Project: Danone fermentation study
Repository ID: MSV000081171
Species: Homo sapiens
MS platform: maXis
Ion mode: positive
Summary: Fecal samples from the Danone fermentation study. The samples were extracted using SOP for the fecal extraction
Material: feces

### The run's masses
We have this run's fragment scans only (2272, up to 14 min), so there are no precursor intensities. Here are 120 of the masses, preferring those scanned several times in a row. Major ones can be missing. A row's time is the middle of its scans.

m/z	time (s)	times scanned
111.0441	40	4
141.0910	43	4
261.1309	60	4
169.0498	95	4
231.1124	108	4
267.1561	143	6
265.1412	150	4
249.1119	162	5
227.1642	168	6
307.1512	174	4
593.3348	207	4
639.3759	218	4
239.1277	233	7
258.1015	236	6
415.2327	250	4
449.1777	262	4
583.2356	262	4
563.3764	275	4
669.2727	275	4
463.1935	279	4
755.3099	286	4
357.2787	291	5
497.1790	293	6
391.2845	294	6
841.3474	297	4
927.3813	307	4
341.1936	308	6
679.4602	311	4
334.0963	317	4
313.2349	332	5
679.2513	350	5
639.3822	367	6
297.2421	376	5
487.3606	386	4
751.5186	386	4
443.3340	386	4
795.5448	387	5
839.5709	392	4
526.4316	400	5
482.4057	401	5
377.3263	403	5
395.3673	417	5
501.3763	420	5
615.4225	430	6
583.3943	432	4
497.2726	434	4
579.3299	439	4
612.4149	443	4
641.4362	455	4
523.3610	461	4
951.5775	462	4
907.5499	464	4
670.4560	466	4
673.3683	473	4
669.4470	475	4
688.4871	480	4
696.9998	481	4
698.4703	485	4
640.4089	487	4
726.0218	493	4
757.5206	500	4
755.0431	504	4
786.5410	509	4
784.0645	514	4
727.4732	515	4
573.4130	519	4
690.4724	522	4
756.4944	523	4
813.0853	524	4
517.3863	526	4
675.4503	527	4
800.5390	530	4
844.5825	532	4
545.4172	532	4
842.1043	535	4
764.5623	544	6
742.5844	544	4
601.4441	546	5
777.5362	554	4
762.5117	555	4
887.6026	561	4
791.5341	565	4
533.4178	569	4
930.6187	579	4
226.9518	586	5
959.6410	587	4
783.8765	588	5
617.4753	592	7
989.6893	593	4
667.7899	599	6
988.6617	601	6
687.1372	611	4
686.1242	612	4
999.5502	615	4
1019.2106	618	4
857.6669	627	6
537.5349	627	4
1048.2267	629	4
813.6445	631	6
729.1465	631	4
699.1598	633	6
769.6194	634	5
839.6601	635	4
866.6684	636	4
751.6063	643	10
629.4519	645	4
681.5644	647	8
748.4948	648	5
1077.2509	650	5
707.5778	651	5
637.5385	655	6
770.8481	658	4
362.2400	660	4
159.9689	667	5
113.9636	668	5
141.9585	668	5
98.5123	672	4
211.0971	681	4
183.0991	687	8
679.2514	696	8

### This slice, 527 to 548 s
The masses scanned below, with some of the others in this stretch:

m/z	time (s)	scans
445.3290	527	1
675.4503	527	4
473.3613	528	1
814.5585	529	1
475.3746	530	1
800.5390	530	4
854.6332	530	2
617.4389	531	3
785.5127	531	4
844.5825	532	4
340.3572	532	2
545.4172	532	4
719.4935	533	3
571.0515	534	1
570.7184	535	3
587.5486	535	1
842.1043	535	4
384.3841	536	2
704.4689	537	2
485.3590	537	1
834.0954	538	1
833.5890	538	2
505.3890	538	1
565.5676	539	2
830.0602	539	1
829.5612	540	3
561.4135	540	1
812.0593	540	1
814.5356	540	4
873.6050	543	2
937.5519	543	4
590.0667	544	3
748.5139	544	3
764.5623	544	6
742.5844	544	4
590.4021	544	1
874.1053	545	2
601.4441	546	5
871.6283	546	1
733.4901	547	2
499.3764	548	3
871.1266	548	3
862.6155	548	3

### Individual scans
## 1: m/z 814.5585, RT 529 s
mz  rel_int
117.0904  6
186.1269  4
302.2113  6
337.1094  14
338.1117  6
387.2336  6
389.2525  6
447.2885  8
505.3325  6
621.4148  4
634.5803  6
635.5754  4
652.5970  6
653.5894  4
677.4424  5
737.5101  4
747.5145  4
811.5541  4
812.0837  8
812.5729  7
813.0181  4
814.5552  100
Tentative composition C42H82NNaO10P+. This scan alone may not settle the call. (p = 0.86).
Assigned peaks:
814.5552 = precursor
621.4148 = C32H62O9P+ loss of C10H20NNaO
302.2113 = C19H28NO2+
186.1269 = C13H16N+
117.0904 = C6H13O2+

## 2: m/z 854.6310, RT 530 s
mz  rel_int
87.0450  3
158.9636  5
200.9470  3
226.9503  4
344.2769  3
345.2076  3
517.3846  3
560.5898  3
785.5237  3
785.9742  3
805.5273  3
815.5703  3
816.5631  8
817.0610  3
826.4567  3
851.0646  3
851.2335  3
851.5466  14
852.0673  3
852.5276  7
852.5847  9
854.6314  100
Tentative composition C46H89NNaO11+. Another ion of the same compound would help confirm this.

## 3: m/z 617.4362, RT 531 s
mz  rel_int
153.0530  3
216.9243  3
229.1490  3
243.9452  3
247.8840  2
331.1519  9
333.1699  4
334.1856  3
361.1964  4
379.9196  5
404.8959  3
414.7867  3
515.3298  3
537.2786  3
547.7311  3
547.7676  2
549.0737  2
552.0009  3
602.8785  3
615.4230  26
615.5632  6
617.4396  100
Tentative composition C35H62NaO7+. This scan alone may not settle the call.

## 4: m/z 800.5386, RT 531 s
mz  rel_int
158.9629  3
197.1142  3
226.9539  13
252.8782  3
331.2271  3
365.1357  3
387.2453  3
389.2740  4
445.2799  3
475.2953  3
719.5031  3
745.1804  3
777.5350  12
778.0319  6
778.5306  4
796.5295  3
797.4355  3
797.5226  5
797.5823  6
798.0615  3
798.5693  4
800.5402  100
Tentative composition C43H79NO10P+. This scan alone may not settle the call.

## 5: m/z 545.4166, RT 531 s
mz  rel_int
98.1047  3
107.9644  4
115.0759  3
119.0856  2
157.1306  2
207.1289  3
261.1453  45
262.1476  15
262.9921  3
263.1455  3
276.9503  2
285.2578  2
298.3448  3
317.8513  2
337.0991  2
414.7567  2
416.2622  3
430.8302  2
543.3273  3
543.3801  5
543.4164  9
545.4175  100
Tentative composition C34H57O5+. This scan alone may not settle the call.

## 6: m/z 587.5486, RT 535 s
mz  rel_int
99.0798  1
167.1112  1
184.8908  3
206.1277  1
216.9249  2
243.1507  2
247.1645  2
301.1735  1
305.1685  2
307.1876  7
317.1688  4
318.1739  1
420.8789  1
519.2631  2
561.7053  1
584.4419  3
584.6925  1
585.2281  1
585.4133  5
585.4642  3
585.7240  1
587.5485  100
Tentative composition C36H72N2NaO2+. Another ion of the same compound would help confirm this.

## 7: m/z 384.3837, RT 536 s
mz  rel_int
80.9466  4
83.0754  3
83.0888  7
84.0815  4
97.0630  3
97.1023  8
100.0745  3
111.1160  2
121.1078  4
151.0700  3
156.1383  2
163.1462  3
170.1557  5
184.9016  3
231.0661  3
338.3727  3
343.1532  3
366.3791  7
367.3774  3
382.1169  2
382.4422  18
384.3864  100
By mass alone: 156.1383 C9H18NO+, 111.1160 C8H15+, 84.0815 C5H10N+. Often a marker: 84.0815 (lysine or pipecolate immonium); isomers are possible.

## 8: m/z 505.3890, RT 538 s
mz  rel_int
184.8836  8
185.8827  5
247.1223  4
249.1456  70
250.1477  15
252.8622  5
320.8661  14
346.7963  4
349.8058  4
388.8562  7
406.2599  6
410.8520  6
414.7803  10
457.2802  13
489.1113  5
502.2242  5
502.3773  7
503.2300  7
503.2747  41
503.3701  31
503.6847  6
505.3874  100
Tentative composition C31H53O5+.

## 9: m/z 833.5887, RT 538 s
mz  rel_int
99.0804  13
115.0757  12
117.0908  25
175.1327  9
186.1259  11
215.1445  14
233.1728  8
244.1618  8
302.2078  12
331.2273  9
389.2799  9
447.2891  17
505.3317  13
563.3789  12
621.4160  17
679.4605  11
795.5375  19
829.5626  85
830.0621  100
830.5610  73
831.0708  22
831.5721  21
By mass alone: 115.0757 C6H11O2+, 99.0804 C6H11O+.

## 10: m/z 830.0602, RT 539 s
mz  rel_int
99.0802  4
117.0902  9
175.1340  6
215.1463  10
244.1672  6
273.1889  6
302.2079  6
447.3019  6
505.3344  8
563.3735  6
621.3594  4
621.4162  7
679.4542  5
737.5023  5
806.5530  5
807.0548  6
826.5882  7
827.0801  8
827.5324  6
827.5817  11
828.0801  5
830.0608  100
Unknown.

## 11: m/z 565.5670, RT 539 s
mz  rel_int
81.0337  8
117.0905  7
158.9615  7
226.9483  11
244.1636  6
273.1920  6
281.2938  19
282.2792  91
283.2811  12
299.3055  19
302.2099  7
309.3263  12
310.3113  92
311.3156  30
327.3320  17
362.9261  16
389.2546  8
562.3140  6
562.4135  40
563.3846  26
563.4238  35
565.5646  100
Tentative composition C36H73N2O2+. (p = 0.82).
Assigned peaks:
565.5646 = precursor
310.3113 = C20H40NO+
309.3263 = C20H41N2+
299.3055 = C18H39N2O+
282.2792 = C18H36NO+
281.2938 = C18H37N2+
117.0905 = C6H13O2+
81.0337 = C5H5O+
Chance of each structure for C36H72N2O2 [M+H]+:
21% N-[2-(hexadecanoylamino)ethyl]octadecanamide, CCCCCCCCCCCCCCCCCC(=O)NCCNC(=O)CCCCCCCCCCCCCCC
12% N-[4-(hexadecanoylamino)butyl]hexadecanamide, CCCCCCCCCCCCCCCC(=O)NCCCCNC(=O)CCCCCCCCCCCCCCC
67% something else

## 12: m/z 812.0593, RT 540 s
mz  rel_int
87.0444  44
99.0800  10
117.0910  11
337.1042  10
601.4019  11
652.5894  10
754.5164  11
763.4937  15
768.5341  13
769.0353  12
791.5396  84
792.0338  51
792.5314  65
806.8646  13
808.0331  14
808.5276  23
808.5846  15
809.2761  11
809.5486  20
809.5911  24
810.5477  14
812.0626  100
By mass alone: 117.0910 C6H13O2+, 87.0444 C4H7O2+.

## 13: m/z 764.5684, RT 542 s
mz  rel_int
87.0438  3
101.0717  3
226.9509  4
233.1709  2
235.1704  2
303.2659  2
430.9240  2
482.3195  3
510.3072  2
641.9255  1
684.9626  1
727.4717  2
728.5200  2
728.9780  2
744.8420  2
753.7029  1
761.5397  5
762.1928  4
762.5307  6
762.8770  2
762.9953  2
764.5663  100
Tentative composition C42H79NNaO9+. Another ion of the same compound would help confirm this.

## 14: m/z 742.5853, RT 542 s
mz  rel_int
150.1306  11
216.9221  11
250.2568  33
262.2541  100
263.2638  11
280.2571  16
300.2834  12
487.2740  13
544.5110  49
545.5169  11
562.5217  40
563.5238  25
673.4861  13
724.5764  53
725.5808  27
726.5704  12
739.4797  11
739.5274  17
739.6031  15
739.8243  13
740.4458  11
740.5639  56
Tentative composition C42H80NO9+.

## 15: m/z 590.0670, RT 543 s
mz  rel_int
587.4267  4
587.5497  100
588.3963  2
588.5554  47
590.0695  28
Likely inorganic or metal-containing ion. This scan alone may not settle the call. (p = 0.78)

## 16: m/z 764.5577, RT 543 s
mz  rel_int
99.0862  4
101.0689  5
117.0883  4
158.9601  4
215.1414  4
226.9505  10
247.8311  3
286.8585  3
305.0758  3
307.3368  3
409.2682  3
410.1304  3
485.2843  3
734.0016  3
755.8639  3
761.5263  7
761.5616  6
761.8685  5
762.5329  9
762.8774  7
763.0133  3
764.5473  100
Tentative composition C42H80NNaO7P+. Another ion of the same compound would help confirm this.

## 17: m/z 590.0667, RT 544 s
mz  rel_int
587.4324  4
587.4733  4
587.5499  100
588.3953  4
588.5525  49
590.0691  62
Likely inorganic or metal-containing ion. This scan alone may not settle the call. (p = 0.78)

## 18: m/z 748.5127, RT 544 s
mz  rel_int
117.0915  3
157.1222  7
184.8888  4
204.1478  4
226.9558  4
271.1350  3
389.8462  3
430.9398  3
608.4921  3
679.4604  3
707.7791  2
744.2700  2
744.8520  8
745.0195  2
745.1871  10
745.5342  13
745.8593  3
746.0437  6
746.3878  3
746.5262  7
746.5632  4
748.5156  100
By mass alone: 157.1222 C9H17O2+, 117.0915 C6H13O2+.

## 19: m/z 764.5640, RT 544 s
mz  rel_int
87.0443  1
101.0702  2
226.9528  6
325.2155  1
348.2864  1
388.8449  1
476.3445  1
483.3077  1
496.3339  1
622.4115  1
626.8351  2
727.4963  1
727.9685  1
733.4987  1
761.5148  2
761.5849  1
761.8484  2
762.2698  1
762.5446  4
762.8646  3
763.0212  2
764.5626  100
Tentative composition C42H79NNaO9+. Another ion of the same compound would help confirm this.

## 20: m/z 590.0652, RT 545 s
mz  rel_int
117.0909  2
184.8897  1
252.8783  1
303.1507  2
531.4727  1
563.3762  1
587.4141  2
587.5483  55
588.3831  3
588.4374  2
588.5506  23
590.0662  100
Likely inorganic or metal-containing ion. This scan alone may not settle the call. (p = 0.78)

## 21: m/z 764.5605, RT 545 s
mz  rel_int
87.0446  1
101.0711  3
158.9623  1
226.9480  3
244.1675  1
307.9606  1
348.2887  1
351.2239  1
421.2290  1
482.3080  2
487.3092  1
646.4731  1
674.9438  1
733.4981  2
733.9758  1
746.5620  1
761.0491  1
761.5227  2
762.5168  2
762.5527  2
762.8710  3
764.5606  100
Tentative composition C42H79NNaO9+. Another ion of the same compound would help confirm this.

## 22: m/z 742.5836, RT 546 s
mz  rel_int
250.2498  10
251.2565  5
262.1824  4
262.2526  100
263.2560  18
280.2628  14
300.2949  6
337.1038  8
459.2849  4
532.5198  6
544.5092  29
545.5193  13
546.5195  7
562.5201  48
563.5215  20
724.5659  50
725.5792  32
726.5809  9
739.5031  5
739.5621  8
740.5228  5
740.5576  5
Ion C42H80NO9+, likely [M+H]+ of C42H79NO9; structure open. This scan alone may not settle the call. (p = 0.75).
Assigned peaks:
725.5792 = C42H79NO8+•
562.5201 = C36H68NO3+ loss of C6H12O6
544.5092 = C36H66NO2+ loss of C6H14O7
280.2628 = C18H34NO+
262.2526 = C18H32N+

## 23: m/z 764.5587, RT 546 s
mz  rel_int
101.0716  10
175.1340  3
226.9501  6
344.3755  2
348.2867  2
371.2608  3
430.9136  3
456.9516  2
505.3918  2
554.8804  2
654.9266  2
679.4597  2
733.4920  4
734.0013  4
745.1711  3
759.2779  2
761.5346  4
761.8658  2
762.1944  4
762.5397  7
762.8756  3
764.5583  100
Tentative composition C42H80NNaO7P+. Another ion of the same compound would help confirm this.

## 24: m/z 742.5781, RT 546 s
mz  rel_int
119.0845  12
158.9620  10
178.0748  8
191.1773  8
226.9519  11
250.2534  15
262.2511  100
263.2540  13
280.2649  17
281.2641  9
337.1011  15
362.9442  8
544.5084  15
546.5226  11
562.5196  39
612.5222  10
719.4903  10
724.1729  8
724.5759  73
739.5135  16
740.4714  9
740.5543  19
Likely the lipid HexCer 36:2;O3 (C42H79NO9, [M+H]+). This scan alone may not settle the call. (p = 0.71).
Assigned peaks:
612.5222 = C36H70NO6+ loss of C6H10O3
562.5196 = C36H68NO3+ loss of C6H12O6
546.5226 = C36H68NO2+ loss of C6H12O7
544.5084 = C36H66NO2+ loss of C6H14O7
262.2511 = C18H32N+
250.2534 = C17H32N+
119.0845 = C9H11+

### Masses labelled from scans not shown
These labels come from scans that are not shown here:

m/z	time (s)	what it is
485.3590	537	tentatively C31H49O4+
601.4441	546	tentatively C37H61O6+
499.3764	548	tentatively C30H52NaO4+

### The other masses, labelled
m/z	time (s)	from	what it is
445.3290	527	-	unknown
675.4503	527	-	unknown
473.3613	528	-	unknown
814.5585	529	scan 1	tentatively C42H82NNaO10P+
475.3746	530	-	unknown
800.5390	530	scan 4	tentatively C43H79NO10P+
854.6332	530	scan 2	tentatively C46H89NNaO11+
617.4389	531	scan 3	tentatively C35H62NaO7+
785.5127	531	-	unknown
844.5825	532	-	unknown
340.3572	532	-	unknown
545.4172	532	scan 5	tentatively C34H57O5+
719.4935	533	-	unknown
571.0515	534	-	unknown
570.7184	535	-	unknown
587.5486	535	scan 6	tentatively C36H72N2NaO2+
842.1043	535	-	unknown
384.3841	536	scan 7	unknown
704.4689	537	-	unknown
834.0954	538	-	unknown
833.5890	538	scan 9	unknown
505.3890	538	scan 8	tentatively C31H53O5+
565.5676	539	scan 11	tentatively C36H73N2O2+
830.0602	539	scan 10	unknown
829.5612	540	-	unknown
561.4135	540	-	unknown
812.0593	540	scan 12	unknown
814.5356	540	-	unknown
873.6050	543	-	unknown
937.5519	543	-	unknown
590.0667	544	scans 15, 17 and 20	probably an inorganic or metal-containing ion
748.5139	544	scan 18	unknown
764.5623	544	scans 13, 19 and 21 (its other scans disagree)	tentatively C42H79NNaO9+
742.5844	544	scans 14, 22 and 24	likely HexCer 36:2;O3, C42H79NO9 [M+H]+
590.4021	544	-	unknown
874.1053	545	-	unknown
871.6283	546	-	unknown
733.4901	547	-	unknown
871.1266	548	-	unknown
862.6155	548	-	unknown